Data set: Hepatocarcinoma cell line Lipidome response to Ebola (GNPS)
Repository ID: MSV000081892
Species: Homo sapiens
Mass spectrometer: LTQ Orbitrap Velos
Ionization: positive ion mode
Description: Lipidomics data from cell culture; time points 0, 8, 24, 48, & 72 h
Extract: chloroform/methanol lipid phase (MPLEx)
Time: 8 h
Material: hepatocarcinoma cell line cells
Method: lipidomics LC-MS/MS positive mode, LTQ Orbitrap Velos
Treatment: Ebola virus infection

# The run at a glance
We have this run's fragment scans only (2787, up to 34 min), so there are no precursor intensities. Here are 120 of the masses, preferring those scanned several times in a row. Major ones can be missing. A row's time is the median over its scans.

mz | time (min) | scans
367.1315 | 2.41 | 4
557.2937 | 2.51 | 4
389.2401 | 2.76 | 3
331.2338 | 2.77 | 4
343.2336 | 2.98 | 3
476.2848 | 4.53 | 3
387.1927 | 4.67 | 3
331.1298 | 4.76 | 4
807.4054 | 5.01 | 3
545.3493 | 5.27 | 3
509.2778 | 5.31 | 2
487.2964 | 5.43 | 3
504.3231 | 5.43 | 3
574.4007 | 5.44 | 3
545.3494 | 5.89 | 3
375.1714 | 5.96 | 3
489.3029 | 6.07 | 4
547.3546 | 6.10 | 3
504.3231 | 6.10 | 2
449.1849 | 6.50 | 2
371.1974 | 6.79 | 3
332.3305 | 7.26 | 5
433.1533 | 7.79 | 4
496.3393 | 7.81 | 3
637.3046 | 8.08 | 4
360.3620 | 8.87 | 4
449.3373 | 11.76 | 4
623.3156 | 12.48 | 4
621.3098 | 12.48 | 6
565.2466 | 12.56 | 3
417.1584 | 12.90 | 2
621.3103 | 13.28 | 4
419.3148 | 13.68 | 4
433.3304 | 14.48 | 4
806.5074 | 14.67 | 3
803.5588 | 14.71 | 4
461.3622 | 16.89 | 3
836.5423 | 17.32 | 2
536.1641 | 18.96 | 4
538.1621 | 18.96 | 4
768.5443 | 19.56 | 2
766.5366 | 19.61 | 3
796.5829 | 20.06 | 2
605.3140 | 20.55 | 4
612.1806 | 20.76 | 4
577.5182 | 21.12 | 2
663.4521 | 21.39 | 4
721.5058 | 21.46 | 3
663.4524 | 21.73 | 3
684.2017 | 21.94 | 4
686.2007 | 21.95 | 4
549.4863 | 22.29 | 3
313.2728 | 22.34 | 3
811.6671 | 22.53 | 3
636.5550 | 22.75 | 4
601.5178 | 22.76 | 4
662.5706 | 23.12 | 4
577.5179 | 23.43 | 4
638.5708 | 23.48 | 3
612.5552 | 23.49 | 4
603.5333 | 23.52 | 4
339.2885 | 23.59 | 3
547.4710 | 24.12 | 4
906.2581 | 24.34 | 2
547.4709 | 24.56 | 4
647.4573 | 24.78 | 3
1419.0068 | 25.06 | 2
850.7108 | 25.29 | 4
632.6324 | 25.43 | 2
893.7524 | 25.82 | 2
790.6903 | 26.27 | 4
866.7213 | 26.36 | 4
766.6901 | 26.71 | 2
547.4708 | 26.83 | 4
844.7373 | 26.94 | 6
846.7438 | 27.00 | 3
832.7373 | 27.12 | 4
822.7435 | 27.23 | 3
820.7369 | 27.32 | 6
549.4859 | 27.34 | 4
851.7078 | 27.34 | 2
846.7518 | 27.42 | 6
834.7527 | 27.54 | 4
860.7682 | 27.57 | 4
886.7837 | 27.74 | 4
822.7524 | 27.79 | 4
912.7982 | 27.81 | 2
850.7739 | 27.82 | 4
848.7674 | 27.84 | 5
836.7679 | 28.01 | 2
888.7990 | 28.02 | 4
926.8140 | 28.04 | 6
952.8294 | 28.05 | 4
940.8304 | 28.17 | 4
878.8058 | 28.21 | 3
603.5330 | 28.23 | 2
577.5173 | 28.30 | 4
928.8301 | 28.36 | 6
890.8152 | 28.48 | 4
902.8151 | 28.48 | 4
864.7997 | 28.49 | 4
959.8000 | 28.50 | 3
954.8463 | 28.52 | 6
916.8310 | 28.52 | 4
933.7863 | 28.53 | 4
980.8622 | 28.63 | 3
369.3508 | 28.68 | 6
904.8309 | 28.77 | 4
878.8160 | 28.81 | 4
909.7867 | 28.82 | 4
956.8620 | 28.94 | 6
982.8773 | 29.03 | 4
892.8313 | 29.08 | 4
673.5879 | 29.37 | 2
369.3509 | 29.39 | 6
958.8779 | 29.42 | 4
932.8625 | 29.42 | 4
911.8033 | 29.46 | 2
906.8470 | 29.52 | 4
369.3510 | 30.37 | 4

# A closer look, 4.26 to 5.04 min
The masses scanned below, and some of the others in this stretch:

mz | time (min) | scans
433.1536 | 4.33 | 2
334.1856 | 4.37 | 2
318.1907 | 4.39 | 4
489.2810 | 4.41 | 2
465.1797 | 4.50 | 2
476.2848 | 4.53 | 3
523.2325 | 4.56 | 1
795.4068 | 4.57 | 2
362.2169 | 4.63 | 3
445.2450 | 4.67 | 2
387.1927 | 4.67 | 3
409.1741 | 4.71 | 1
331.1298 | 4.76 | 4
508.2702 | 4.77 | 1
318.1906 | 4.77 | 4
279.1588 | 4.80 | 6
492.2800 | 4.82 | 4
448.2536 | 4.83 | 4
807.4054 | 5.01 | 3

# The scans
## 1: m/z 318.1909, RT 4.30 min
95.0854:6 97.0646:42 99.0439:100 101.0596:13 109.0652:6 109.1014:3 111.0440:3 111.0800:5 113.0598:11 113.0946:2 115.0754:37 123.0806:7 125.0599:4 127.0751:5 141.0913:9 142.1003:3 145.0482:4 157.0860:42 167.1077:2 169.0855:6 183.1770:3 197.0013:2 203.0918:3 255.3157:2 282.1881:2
Assigned product ions: 157.0860 C8H13O3+, 115.0754 C6H11O2+, 113.0598 C6H9O2+, 101.0596 C5H9O2+, 99.0439 C5H7O2+, 97.0646 C6H9O+. C15H28NO6+; most likely C15H24O6 as [M+NH4]+. No structure assigned.
Ranked candidates for C15H24O6 [M+NH4]+: CC=COC1C(C2COC(C)(C)O2)OC2OC(C)(C)OC21 0.11; other 0.89

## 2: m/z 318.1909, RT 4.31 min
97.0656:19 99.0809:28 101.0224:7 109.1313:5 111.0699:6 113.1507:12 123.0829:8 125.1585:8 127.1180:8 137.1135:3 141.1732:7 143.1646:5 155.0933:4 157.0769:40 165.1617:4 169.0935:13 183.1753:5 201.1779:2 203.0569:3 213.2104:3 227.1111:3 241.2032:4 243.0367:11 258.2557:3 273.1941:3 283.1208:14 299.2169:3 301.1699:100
Ion formula C15H28NO6+; adduct and structure open. A better scan would help confirm this. Much of the strong signal is not assigned to this ion.

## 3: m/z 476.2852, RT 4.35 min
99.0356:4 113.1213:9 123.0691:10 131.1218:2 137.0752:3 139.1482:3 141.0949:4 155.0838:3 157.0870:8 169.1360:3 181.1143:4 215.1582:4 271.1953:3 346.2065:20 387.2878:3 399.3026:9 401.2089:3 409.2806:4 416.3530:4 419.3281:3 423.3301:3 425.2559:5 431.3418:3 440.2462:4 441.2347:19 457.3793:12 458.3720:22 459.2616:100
Tentative composition C24H38N5O5+.

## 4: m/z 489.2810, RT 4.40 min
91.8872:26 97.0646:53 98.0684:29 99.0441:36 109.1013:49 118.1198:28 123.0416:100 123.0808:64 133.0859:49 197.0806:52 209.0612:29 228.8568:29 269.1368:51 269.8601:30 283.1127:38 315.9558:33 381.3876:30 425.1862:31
Peaks explained: 269.1368 C12H22NaO5+, 197.0806 C10H13O4+, 123.0808 C8H11O+, 123.0416 C5H8NaO2+, 109.1013 C8H13+, 97.0646 C6H9O+. Tentative composition C26H42NaO7+.

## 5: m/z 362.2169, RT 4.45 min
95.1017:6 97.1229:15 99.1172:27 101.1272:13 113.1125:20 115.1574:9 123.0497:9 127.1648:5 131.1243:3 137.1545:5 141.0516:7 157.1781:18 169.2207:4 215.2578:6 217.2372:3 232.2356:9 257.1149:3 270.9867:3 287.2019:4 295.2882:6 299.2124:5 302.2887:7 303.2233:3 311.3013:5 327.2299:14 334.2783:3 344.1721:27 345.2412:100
Ion formula C17H32NO7+; adduct and structure open. A better scan would help confirm this. Much of the strong signal is not assigned to this ion.

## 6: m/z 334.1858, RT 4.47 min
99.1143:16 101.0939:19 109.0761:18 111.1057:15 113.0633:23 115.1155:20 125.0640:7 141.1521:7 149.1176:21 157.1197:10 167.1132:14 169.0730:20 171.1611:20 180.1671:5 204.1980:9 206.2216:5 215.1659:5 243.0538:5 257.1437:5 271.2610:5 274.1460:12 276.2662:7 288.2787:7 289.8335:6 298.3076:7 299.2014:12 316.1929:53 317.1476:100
By mass alone: 149.1176 C7H17O3+, 109.0761 C6H9N2+. No confident formula. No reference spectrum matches.

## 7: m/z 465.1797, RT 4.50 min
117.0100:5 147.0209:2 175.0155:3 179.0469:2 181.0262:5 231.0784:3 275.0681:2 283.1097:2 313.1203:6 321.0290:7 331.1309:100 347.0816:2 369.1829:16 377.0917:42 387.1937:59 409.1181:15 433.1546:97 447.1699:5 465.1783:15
Precursor loses CH4O to 433.1546, C4H8 to 409.1181. Candidate ion formulas, none certain: C20H35O8P2+ 0.43. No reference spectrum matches.

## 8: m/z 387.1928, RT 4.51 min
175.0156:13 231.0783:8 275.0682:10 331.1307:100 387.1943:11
Precursor loses C4H8 to 331.1307. Candidate ion formulas, none certain: C19H32O6P+ 0.22. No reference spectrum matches.

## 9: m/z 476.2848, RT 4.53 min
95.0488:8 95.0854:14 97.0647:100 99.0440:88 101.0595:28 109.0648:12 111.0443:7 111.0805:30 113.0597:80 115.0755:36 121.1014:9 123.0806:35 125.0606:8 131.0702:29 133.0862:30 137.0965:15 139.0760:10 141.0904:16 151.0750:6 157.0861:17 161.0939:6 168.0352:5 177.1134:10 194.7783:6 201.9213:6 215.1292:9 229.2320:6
Assigned ions: 115.0755 C6H11O2+, 113.0597 C6H9O2+, 99.0440 C5H7O2+, 97.0647 C6H9O+. Tentative composition C23H42NO9+.

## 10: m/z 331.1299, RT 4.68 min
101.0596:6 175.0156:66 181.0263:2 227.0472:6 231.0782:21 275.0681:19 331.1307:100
Precursor loses C4H8 to 275.0681. Assigned product ions: 275.0681 C11H16O6P+, 231.0782 C10H16O4P+, 175.0156 C6H8O4P+. Tentative composition C15H24O6P+.
Ranked candidates for C15H23O6P [M+H]+: CCCCOP(=O)(OCC1(CO)COC1)Oc1ccccc1 (in silico) 0.15; other 0.85

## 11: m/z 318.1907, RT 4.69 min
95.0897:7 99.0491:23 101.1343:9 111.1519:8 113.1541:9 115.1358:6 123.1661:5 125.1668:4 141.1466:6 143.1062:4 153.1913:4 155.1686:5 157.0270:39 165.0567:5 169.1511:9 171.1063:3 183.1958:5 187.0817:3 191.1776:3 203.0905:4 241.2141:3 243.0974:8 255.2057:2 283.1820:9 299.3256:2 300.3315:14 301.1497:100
Ion formula C15H28NO6+; adduct and structure open. A better scan would help confirm this.

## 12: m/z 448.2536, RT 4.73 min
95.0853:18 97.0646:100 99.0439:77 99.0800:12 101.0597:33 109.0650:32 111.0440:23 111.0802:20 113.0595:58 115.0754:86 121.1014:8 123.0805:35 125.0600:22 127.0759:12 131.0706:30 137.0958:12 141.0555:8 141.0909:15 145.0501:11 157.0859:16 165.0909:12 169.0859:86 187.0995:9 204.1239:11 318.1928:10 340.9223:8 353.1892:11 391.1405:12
Fragment formulas: 169.0859 C9H13O3+, 97.0646 C6H9O+. Tentative composition C21H38NO9+.

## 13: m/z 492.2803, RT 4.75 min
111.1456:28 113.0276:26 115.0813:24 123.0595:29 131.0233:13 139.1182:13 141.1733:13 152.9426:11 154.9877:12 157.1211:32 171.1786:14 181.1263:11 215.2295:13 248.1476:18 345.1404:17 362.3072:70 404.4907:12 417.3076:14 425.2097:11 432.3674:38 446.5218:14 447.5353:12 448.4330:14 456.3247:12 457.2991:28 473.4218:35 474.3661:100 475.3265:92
Tentative composition C23H42NO10+. A better scan would help confirm this. Much of the strong signal is not assigned to this ion.

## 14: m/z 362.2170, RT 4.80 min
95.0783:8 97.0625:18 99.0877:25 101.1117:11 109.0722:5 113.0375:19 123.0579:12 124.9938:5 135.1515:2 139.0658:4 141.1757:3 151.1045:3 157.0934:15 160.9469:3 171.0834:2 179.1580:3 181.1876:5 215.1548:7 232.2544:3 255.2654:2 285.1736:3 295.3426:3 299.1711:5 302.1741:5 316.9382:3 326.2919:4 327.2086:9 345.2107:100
Tentative composition C17H32NO7+. A better scan would help confirm this. Much of the strong signal is not assigned to this ion.

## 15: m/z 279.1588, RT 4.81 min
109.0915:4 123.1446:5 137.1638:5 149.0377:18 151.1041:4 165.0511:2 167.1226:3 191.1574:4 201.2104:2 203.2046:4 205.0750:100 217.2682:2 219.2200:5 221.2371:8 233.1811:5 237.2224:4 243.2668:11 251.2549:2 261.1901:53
Ion formula C16H23O4+; adduct and structure open. A better scan would help confirm this. Much of the strong signal is not assigned to this ion.

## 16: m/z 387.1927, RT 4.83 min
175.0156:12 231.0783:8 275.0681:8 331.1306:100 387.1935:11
Precursor loses C4H8 to 331.1306. Candidate ion formulas, none certain: C19H32O6P+ 0.38. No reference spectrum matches.

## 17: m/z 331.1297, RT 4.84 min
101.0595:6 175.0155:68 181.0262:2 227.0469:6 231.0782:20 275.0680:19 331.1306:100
Precursor loses C4H8 to 275.0680. Fragment formulas: 275.0680 C11H16O6P+, 231.0782 C10H16O4P+, 175.0155 C6H8O4P+, 101.0595 C5H9O2+. Tentative composition C15H24O6P+.
Ranked candidates for C15H23O6P [M+H]+: CCCCOP(=O)(OCC1(CO)COC1)Oc1ccccc1 (in silico) 0.15; other 0.85

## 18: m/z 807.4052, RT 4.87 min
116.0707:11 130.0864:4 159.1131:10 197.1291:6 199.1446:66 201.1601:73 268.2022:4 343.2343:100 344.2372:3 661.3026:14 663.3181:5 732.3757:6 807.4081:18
By mass alone: 159.1131 C7H15N2O2+, 116.0707 C5H10NO2+. No confident formula. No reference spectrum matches.

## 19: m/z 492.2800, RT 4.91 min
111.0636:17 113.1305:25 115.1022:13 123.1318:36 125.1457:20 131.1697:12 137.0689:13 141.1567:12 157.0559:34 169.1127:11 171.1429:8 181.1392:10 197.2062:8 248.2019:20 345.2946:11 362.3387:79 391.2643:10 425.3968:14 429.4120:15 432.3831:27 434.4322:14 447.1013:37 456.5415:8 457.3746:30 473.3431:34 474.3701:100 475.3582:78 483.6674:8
Ion formula C23H42NO10+; adduct and structure open. A better scan would help confirm this. Much of the strong signal is not assigned to this ion.

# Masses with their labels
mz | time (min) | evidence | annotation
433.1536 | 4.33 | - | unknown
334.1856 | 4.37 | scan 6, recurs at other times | unknown (perhaps background, or a peak's tail)
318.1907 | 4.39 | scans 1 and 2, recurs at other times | probably C15H24O6 [M+NH4]+ (perhaps background, or a peak's tail)
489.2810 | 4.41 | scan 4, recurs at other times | tentatively C26H42NaO7+ (perhaps background, or a peak's tail)
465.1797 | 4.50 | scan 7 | unknown
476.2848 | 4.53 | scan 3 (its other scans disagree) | tentatively C24H38N5O5+
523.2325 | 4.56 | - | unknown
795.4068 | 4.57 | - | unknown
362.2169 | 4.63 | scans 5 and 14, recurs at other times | probably C17H32NO7+ (the spectrum may be mixed) (perhaps background, or a peak's tail)
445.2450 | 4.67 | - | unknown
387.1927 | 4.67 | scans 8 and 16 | unknown
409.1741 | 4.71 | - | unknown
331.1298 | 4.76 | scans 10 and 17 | tentatively C15H24O6P+
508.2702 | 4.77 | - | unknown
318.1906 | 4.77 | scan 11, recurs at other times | probably C15H28NO6+ (perhaps background, or a peak's tail)
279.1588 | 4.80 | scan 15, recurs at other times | probably C16H23O4+ (the spectrum may be mixed) (perhaps background, or a peak's tail)
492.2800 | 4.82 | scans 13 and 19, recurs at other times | tentatively C23H42NO10+ (the spectrum may be mixed) (perhaps background, or a peak's tail)
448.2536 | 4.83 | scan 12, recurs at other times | tentatively C21H38NO9+ (perhaps background, or a peak's tail)
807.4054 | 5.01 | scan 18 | unknown